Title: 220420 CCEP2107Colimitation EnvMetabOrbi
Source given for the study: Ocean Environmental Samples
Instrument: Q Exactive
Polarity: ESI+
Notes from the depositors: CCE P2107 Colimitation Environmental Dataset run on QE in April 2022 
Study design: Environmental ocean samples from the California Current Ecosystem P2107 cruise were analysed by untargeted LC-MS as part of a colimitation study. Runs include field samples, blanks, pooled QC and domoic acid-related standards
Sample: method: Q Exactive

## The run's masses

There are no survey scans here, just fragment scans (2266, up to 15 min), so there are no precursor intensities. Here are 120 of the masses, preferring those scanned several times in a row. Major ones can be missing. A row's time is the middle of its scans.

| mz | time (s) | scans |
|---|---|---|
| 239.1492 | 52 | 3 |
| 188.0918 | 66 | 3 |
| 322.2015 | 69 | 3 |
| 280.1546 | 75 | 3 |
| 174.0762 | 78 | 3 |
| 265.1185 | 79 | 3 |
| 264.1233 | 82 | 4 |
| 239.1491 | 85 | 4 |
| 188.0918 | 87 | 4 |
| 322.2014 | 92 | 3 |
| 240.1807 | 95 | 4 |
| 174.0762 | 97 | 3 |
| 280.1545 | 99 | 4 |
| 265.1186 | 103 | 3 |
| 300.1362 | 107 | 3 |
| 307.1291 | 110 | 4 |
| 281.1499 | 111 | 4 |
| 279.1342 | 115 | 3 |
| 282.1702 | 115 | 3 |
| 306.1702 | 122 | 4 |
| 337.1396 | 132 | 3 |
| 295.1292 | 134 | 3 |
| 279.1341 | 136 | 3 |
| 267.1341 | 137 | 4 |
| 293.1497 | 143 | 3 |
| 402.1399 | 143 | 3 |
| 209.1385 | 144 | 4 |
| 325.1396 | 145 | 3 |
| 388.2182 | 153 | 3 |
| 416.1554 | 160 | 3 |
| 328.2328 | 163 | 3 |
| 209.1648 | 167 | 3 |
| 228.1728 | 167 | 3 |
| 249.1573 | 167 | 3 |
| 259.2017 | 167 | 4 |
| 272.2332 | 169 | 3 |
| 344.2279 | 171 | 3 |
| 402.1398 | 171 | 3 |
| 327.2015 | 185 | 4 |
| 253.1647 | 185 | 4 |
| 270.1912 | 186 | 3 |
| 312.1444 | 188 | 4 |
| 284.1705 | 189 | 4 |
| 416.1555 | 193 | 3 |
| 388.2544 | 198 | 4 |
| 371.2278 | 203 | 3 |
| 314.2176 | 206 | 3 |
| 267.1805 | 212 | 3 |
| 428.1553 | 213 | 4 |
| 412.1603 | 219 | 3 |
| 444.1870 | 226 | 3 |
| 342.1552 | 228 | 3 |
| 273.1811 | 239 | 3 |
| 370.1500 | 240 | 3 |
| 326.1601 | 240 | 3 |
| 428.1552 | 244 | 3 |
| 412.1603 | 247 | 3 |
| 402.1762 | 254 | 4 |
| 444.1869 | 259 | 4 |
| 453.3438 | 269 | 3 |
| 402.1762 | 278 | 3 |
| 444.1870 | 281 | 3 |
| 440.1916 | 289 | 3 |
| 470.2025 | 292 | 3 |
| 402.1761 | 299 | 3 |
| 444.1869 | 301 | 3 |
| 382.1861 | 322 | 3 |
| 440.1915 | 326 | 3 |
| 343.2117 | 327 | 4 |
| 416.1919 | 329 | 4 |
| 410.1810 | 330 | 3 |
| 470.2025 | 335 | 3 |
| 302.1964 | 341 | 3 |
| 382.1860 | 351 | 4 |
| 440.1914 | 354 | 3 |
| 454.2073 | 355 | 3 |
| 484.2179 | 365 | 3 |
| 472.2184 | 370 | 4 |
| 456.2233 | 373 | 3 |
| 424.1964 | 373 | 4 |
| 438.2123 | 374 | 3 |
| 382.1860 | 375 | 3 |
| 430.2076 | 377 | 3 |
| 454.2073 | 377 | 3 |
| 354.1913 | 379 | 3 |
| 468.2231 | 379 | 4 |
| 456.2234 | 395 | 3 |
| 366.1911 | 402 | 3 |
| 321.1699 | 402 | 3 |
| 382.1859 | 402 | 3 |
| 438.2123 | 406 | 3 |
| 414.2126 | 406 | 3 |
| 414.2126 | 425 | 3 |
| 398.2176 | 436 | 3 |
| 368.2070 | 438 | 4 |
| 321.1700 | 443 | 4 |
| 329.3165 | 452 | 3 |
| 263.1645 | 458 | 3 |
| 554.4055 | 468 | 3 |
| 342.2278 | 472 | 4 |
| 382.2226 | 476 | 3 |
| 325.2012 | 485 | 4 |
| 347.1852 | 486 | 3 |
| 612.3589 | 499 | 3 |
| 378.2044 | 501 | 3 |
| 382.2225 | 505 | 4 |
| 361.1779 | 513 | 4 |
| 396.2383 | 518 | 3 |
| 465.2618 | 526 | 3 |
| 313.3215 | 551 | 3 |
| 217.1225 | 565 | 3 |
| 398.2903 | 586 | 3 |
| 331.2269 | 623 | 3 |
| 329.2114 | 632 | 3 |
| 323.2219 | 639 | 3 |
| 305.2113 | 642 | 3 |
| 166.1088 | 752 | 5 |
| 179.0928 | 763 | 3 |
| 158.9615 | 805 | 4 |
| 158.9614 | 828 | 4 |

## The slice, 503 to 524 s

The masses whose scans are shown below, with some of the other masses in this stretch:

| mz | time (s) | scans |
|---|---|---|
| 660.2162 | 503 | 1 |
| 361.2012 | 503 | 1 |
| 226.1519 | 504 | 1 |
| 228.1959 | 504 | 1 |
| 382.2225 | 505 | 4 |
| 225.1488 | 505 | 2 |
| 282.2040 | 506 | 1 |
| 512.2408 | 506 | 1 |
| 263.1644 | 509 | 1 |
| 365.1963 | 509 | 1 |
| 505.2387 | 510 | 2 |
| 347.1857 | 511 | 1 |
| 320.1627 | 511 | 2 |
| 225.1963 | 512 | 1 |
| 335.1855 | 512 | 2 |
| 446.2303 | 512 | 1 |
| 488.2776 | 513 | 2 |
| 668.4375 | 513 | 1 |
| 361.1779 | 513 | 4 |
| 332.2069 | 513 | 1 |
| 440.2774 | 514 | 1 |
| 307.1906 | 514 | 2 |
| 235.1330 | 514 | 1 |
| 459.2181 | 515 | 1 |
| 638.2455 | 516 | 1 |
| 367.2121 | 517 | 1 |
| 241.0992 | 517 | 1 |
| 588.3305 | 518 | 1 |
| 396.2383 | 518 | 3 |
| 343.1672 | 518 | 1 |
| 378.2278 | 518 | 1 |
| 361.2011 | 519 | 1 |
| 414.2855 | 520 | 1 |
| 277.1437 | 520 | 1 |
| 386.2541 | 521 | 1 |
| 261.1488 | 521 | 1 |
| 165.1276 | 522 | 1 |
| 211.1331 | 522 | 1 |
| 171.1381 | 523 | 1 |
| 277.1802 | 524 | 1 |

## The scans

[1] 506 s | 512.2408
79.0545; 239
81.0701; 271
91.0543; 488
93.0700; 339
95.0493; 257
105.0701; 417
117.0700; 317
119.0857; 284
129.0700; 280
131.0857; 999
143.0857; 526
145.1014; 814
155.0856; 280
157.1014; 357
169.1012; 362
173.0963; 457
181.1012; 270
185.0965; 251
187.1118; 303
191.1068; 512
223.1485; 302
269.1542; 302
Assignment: Ranked ion formulas (unconfirmed): C25H39NO8P+, score 0.69. Top candidate: [M+H]+ of C25H38NO8P. Under C25H39NO8P+: fragments: 269.1542 C18H21O2+, 223.1485 C17H19+, 191.1068 C12H15O2+, 187.1118 C13H15O+, 185.0965 C13H13O+, 181.1012 C14H13+, 173.0963 C12H13O+, 169.1012 C13H13+, 157.1014 C12H13+, 155.0856 C12H11+, 145.1014 C11H13+, 143.0857 C11H11+, 131.0857 C10H11+, 129.0700 C10H9+, 119.0857 C9H11+, 117.0700 C9H9+, 105.0701 C8H9+, 95.0493 C6H7O+, 93.0700 C7H9+, 91.0543 C7H7+, 81.0701 C6H9+, 79.0545 C6H7+.

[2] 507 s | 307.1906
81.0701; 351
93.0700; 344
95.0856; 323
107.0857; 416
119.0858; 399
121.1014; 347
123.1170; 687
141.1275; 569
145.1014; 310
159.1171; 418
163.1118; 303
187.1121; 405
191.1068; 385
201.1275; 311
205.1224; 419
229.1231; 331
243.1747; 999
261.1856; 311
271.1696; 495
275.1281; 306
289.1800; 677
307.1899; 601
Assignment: Composition C18H27O4+; not identified further. A better scan would help confirm this.
Annotated peaks: 81.0701 C6H9+; 93.0700 C7H9+; 95.0856 C7H11+; 107.0857 C8H11+; 119.0858 C9H11+; 121.1014 C9H13+; 123.1170 C9H15+; 141.1275 C9H17O+; 145.1014 C11H13+; 159.1171 C12H15+; 163.1118 C11H15O+; 187.1121 C13H15O+; 191.1068 C12H15O2+; 201.1275 C14H17O+; 205.1224 C13H17O2+; 229.1231 C15H17O2+; 243.1747 C17H23O+ (CH2O2 + H2O lost); 261.1856 C17H25O2+ (CH2O2 lost); 271.1696 C18H23O2+ (2 H2O lost); 289.1800 C18H25O3+ (H2O lost); 307.1899 C18H27O4+ (precursor)

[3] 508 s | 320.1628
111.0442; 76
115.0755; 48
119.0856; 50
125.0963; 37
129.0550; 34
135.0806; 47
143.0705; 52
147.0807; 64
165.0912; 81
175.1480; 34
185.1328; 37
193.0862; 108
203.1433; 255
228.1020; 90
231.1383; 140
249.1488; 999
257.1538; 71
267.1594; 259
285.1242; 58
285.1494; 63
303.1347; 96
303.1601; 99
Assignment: Ion formula probably C15H27ClNO4+.
Annotated peaks: 111.0442 C6H7O2+; 115.0755 C6H11O2+; 119.0856 C9H11+; 135.0806 C9H11O+; 143.0705 C7H11O3+; 147.0807 C10H11O+; 165.0912 C10H13O2+; 203.1433 C14H19O+

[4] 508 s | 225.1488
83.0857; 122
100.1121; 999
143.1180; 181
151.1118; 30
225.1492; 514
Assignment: Composition C13H21O3+; not identified further. A better scan would help confirm this.

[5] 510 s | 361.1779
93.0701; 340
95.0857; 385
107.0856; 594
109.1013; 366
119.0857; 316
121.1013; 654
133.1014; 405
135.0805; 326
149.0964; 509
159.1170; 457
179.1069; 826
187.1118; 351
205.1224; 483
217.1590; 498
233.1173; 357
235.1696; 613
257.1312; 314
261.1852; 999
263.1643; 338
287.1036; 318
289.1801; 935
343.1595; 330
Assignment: Ion formula probably C18H30ClO5+. Another ion of the same compound would help confirm this.
Annotated peaks: 93.0701 C7H9+; 95.0857 C7H11+; 107.0856 C8H11+; 109.1013 C8H13+; 119.0857 C9H11+; 121.1013 C9H13+; 133.1014 C10H13+; 135.0805 C9H11O+; 149.0964 C10H13O+; 159.1170 C12H15+; 179.1069 C11H15O2+; 187.1118 C13H15O+; 217.1590 C15H21O+; 235.1696 C15H23O2+; 257.1312 C14H22ClO2+; 261.1852 C17H25O2+; 263.1643 C16H23O3+; 289.1801 C18H25O3+

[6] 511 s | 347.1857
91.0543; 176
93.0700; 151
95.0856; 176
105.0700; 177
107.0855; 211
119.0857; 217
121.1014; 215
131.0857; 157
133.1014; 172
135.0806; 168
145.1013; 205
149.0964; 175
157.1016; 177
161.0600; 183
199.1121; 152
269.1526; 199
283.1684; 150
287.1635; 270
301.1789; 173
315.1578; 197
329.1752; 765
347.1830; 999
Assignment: Mass differences fit H2O to 329.1752, C2H4O2 to 287.1635. Low-mass fragments fit 157.1016 C12H13+, 149.0964 C10H13O+, 145.1013 C11H13+, 135.0806 C9H11O+, 133.1014 C10H13+, 131.0857 C10H11+, 121.1014 C9H13+, 119.0857 C9H11+, 107.0855 C8H11+, 105.0700 C8H9+, 95.0856 C7H11+, 93.0700 C7H9+, 91.0543 C7H7+. Possible markers: 91.0543 (benzyl or tropylium).

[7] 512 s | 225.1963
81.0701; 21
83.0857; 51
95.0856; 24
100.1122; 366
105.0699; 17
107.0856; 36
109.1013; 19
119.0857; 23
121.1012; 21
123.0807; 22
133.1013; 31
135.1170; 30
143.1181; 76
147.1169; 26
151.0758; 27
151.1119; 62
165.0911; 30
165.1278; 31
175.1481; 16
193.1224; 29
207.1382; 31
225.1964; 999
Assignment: Likely Dicyclohexylurea, O=C(NC1CCCCC1)NC1CCCCC1 (C13H24N2O, [M+H]+). Class: Organic carbonic acids and derivatives.
Annotated peaks: 81.0701 C6H9+; 83.0857 C6H11+; 95.0856 C7H11+; 100.1122 C6H14N+; 105.0699 C8H9+; 107.0856 C8H11+; 109.1013 C8H13+; 119.0857 C9H11+; 121.1012 C9H13+; 123.0807 C8H11O+; 133.1013 C10H13+; 135.1170 C10H15+ (C3H10N2O lost); 143.1181 C7H15N2O+ (C6H10 lost); 147.1169 C11H15+; 151.1119 C10H15O+ (C3H10N2 lost); 165.1278 C11H17O+ (C2H8N2 lost); 225.1964 C13H25N2O+ (precursor)
Ranked candidates for C13H24N2O [M+H]+: 71% Dicyclohexylurea, O=C(NC1CCCCC1)NC1CCCCC1; 29% none of these

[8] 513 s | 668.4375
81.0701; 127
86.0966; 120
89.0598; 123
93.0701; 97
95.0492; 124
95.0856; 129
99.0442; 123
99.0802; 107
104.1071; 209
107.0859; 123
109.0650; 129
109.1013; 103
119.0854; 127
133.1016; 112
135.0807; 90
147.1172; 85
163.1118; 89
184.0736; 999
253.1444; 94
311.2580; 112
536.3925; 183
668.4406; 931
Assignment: Low-mass fragments fit 163.1118 C11H15O+, 147.1172 C11H15+, 135.0807 C9H11O+, 133.1016 C10H13+, 119.0854 C9H11+, 109.1013 C8H13+, 109.0650 C7H9O+, 107.0859 C8H11+, 104.1071 C5H14NO+, 99.0802 C6H11O+, 99.0442 C5H7O2+, 95.0856 C7H11+, 95.0492 C6H7O+, 93.0701 C7H9+, 89.0598 C4H9O2+, 86.0966 C5H12N+, 81.0701 C6H9+. Possible markers: 104.1071 (choline).

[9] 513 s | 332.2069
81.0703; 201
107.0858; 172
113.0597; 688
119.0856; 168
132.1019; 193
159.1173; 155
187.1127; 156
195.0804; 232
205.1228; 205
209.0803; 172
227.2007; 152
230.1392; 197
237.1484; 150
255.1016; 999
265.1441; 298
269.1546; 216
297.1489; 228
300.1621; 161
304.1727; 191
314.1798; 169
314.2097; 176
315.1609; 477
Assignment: C16H30NO6+; most likely C16H26O6 as [M+NH4]+. No structure assigned. A better scan would help confirm this.
Annotated peaks: 81.0703 C6H9+; 107.0858 C8H11+; 113.0597 C6H9O2+; 119.0856 C9H11+; 159.1173 C12H15+; 187.1127 C13H15O+; 205.1228 C13H17O2+; 227.2007 C14H27O2+; 230.1392 C11H20NO4+; 237.1484 C14H21O3+; 265.1441 C15H21O4+

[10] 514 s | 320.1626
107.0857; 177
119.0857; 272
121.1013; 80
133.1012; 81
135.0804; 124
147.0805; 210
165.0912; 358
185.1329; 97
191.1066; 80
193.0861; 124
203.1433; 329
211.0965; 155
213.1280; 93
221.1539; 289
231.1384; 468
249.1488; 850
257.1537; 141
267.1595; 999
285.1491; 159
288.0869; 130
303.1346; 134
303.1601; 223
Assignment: Ion formula probably C15H27ClNO4+.
Annotated peaks: 107.0857 C8H11+; 119.0857 C9H11+; 121.1013 C9H13+; 133.1012 C10H13+; 135.0804 C9H11O+; 147.0805 C10H11O+; 165.0912 C10H13O2+; 185.1329 C14H17+; 191.1066 C12H15O2+; 203.1433 C14H19O+; 221.1539 C14H21O2+; 285.1491 C15H24ClNO2+•

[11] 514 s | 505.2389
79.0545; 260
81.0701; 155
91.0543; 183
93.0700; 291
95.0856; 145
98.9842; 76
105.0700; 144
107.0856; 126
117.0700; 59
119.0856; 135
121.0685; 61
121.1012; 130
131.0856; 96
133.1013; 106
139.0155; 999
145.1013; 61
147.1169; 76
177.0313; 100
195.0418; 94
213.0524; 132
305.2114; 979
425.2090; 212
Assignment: Low-mass fragments fit 147.1169 C11H15+, 145.1013 C11H13+, 133.1013 C10H13+, 131.0856 C10H11+, 121.1012 C9H13+, 119.0856 C9H11+, 117.0700 C9H9+, 107.0856 C8H11+, 105.0700 C8H9+, 95.0856 C7H11+, 93.0700 C7H9+, 91.0543 C7H7+, 81.0701 C6H9+, 79.0545 C6H7+. Possible markers: 91.0543 (benzyl or tropylium).

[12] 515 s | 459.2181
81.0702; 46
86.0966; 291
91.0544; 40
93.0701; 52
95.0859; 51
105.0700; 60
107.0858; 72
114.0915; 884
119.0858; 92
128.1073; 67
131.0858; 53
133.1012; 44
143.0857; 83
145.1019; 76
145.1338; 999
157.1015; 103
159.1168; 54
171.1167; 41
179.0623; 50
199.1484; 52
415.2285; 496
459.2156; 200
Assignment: Ion formula probably C23H37Cl2N2O3+.
Annotated peaks: 81.0702 C6H9+; 86.0966 C5H12N+; 91.0544 C7H7+; 93.0701 C7H9+; 95.0859 C7H11+; 105.0700 C8H9+; 107.0858 C8H11+; 114.0915 C6H12NO+; 119.0858 C9H11+; 128.1073 C7H14NO+; 131.0858 C10H11+; 133.1012 C10H13+; 143.0857 C11H11+; 145.1019 C11H13+; 145.1338 C7H17N2O+; 157.1015 C12H13+; 159.1168 C12H15+; 171.1167 C13H15+; 179.0623 C11H12Cl+; 199.1484 C15H19+; 415.2285 C22H37Cl2N2O+ (CO2 lost); 459.2156 C23H37Cl2N2O3+ (precursor)

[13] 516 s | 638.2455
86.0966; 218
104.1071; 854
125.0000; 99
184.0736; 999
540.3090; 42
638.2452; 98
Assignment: Low-mass fragments fit 104.1071 C5H14NO+, 86.0966 C5H12N+. Possible markers: 104.1071 (choline).

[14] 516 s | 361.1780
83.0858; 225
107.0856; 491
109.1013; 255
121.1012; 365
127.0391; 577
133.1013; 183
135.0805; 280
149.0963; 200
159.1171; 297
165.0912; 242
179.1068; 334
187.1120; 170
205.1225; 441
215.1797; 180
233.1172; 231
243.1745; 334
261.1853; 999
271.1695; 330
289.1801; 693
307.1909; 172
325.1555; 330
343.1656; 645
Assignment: Ion formula probably C18H30ClO5+. Another ion of the same compound would help confirm this.
Annotated peaks: 83.0858 C6H11+; 107.0856 C8H11+; 109.1013 C8H13+; 121.1012 C9H13+; 127.0391 C6H7O3+; 133.1013 C10H13+; 135.0805 C9H11O+; 149.0963 C10H13O+; 159.1171 C12H15+; 165.0912 C10H13O2+; 179.1068 C11H15O2+; 187.1120 C13H15O+; 215.1797 C16H23+; 243.1745 C17H23O+; 261.1853 C17H25O2+; 271.1695 C18H23O2+; 289.1801 C18H25O3+; 307.1909 C18H27O4+

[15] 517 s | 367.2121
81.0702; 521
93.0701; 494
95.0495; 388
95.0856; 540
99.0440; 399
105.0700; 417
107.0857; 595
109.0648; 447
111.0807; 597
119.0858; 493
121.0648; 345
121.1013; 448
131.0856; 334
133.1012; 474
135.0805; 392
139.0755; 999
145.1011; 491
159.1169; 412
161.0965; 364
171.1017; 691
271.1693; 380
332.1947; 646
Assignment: C20H31O6+; most likely C20H30O6 as [M+H]+. No structure assigned. A better scan would help confirm this.
Annotated peaks: 81.0702 C6H9+; 93.0701 C7H9+; 95.0495 C6H7O+; 95.0856 C7H11+; 99.0440 C5H7O2+; 105.0700 C8H9+; 107.0857 C8H11+; 109.0648 C7H9O+; 111.0807 C7H11O+; 119.0858 C9H11+; 121.0648 C8H9O+; 121.1013 C9H13+; 131.0856 C10H11+; 133.1012 C10H13+; 135.0805 C9H11O+; 139.0755 C8H11O2+; 145.1011 C11H13+; 159.1169 C12H15+; 161.0965 C11H13O+; 171.1017 C9H15O3+; 271.1693 C18H23O2+

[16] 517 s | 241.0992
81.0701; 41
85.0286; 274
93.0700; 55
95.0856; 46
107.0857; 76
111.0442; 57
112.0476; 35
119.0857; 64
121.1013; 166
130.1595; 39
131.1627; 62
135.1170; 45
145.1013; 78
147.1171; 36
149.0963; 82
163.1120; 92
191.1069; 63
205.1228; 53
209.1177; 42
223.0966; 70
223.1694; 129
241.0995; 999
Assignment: Mass differences fit HCl to 205.1228. Low-mass fragments fit 163.1120 C11H15O+, 149.0963 C10H13O+, 147.1171 C11H15+, 145.1013 C11H13+, 135.1170 C10H15+, 121.1013 C9H13+, 119.0857 C9H11+, 111.0442 C6H7O2+, 107.0857 C8H11+, 95.0856 C7H11+, 93.0700 C7H9+, 85.0286 C4H5O2+, 81.0701 C6H9+.

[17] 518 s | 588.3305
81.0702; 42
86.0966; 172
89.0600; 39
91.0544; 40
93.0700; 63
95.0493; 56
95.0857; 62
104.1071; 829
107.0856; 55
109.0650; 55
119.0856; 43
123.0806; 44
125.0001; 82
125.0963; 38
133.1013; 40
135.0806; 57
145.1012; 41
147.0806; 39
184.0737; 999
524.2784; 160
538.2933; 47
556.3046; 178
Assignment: Ion formula probably C29H51NO9P+.
Annotated peaks: 81.0702 C6H9+; 86.0966 C5H12N+; 93.0700 C7H9+; 95.0493 C6H7O+; 95.0857 C7H11+; 104.1071 C5H14NO+; 107.0856 C8H11+; 109.0650 C7H9O+; 119.0856 C9H11+; 123.0806 C8H11O+; 125.0001 C2H6O4P+; 135.0806 C9H11O+; 145.1012 C11H13+; 184.0737 C5H15NO4P+; 524.2784 C27H43NO7P+; 538.2933 C28H45NO7P+; 556.3046 C28H47NO8P+ (CH4O lost)

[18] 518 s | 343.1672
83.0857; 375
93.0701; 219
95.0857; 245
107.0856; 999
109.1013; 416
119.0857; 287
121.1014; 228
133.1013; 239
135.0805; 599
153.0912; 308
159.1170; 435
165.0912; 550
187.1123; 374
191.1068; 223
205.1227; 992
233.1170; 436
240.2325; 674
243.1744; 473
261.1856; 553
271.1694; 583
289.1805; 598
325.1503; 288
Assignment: Low-mass fragments fit 165.0912 C10H13O2+, 159.1170 C12H15+, 153.0912 C9H13O2+, 135.0805 C9H11O+, 133.1013 C10H13+, 121.1014 C9H13+, 119.0857 C9H11+, 109.1013 C8H13+, 107.0856 C8H11+, 95.0857 C7H11+, 93.0701 C7H9+, 83.0857 C6H11+.

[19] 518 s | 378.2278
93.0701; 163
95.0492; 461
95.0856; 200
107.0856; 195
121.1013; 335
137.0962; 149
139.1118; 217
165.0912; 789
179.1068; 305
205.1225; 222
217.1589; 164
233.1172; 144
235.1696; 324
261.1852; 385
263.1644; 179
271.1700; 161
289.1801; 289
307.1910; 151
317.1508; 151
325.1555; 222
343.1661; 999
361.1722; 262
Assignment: Composition C21H32NO5+; not identified further.
Annotated peaks: 93.0701 C7H9+; 95.0492 C6H7O+; 95.0856 C7H11+; 107.0856 C8H11+; 121.1013 C9H13+; 137.0962 C9H13O+; 139.1118 C9H15O+; 165.0912 C10H13O2+; 179.1068 C11H15O2+; 205.1225 C13H17O2+; 217.1589 C15H21O+; 233.1172 C14H17O3+; 235.1696 C15H23O2+; 261.1852 C17H25O2+; 263.1644 C16H23O3+; 271.1700 C18H23O2+; 289.1801 C18H25O3+ (C3H7NO2 lost); 307.1910 C18H27O4+ (C3H5NO lost)

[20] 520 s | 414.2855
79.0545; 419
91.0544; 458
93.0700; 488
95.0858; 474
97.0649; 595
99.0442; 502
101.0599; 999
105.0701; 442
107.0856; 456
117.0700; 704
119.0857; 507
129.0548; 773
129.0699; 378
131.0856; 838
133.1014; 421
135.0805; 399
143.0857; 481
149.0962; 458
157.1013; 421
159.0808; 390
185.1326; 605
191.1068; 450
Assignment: C22H40NO6+; most likely C22H36O6 as [M+NH4]+. No structure assigned.
Annotated peaks: 79.0545 C6H7+; 91.0544 C7H7+; 93.0700 C7H9+; 95.0858 C7H11+; 97.0649 C6H9O+; 99.0442 C5H7O2+; 101.0599 C5H9O2+; 105.0701 C8H9+; 107.0856 C8H11+; 117.0700 C9H9+; 119.0857 C9H11+; 129.0548 C6H9O3+; 129.0699 C10H9+; 131.0856 C10H11+; 133.1014 C10H13+; 135.0805 C9H11O+; 143.0857 C11H11+; 149.0962 C10H13O+; 157.1013 C12H13+; 159.0808 C11H11O+; 185.1326 C14H17+; 191.1068 C12H15O2+

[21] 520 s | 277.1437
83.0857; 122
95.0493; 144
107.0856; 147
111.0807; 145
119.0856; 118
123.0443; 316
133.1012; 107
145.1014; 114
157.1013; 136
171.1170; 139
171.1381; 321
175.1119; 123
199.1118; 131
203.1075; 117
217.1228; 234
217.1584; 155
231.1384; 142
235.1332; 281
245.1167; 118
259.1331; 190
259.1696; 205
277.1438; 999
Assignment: Composition C16H21O4+; not identified further.
Annotated peaks: 83.0857 C6H11+; 95.0493 C6H7O+; 107.0856 C8H11+; 111.0807 C7H11O+; 119.0856 C9H11+; 123.0443 C7H7O2+; 133.1012 C10H13+; 145.1014 C11H13+; 157.1013 C12H13+; 171.1170 C13H15+; 175.1119 C12H15O+; 199.1118 C14H15O+ (C2H6O3 lost); 203.1075 C13H15O2+ (C3H6O2 lost); 217.1228 C14H17O2+ (C2H4O2 lost); 231.1384 C15H19O2+ (CH2O2 lost); 235.1332 C14H19O3+ (C2H2O lost); 245.1167 C15H17O3+ (CH4O lost); 259.1331 C16H19O3+ (H2O lost); 277.1438 C16H21O4+ (precursor)

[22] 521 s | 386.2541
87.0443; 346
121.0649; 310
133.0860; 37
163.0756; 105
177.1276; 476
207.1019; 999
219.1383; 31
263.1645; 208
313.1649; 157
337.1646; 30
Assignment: Likely Cc1cc(CCC(=O)OCCOCCOCCO)cc(C(C)(C)C)c1O (C20H32O6, [M+NH4]+). Class: Benzene and substituted derivatives.
Annotated peaks: 87.0443 C4H7O2+; 121.0649 C8H9O+; 163.0756 C10H11O2+; 177.1276 C12H17O+; 207.1019 C12H15O3+; 313.1649 C16H25O6+ (C4H11N lost)
Ranked candidates for C20H32O6 [M+NH4]+: 79% Cc1cc(CCC(=O)OCCOCCOCCO)cc(C(C)(C)C)c1O; 21% none of these

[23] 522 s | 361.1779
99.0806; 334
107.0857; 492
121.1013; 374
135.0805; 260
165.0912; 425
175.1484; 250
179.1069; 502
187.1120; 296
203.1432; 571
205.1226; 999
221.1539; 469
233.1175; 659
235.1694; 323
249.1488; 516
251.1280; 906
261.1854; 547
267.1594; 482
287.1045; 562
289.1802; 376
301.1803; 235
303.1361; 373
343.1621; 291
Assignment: Low-mass fragments fit 165.0912 C10H13O2+, 135.0805 C9H11O+, 121.1013 C9H13+, 107.0857 C8H11+, 99.0806 C6H11O+. Ranked ion formulas (unconfirmed): C17H30O6P+, score 0.50.

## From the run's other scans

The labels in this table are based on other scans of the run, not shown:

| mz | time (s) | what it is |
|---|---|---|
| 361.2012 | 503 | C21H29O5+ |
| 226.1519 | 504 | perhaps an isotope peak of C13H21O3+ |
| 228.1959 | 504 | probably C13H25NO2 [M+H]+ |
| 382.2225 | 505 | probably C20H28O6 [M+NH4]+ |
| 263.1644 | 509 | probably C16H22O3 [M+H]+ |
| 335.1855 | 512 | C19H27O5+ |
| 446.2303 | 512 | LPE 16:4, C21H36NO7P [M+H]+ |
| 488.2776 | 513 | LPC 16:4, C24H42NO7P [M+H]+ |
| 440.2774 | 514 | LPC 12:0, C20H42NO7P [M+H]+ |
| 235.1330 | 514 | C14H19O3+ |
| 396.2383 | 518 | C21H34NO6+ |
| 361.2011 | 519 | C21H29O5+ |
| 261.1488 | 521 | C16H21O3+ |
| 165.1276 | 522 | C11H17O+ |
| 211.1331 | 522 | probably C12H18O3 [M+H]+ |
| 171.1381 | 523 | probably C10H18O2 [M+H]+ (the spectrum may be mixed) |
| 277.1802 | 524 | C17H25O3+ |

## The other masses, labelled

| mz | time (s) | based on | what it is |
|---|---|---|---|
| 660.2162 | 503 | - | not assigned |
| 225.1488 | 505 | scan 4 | probably C13H21O3+ |
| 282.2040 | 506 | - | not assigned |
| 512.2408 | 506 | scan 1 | not assigned |
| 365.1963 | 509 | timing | probably [M+H]+ of the molecule that gives 382.2225 (C20H28O6) |
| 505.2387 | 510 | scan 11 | not assigned |
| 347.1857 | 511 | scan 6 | not assigned |
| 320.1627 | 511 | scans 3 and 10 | tentatively C15H27ClNO4+ |
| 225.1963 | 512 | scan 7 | likely Dicyclohexylurea, C13H24N2O [M+H]+, usually a lab contaminant |
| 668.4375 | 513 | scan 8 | not assigned |
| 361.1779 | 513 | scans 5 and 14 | tentatively C18H30ClO5+ |
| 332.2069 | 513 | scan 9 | probably C16H26O6 [M+NH4]+ |
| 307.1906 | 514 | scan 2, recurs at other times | probably C18H27O4+ (perhaps background, or a peak's tail) |
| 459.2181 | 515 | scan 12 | tentatively C23H37Cl2N2O3+ |
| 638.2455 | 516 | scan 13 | not assigned |
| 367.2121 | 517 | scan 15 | probably C20H30O6 [M+H]+ |
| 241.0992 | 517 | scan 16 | not assigned |
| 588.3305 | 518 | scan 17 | tentatively C29H51NO9P+ |
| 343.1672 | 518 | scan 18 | not assigned |
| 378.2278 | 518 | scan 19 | C21H32NO5+ |
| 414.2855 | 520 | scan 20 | probably C22H36O6 [M+NH4]+ |
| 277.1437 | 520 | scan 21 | C16H21O4+ |
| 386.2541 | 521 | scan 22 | likely Cc1cc(CCC(=O)OCCOCCOCCO)cc(C(C)(C)C)c1O, C20H32O6 [M+NH4]+, usually a lab contaminant |

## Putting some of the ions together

- At 505 s, 2 masses probably come from one molecule, C20H28O6: 382.2225 [M+NH4]+ and 365.1963 [M+H]+.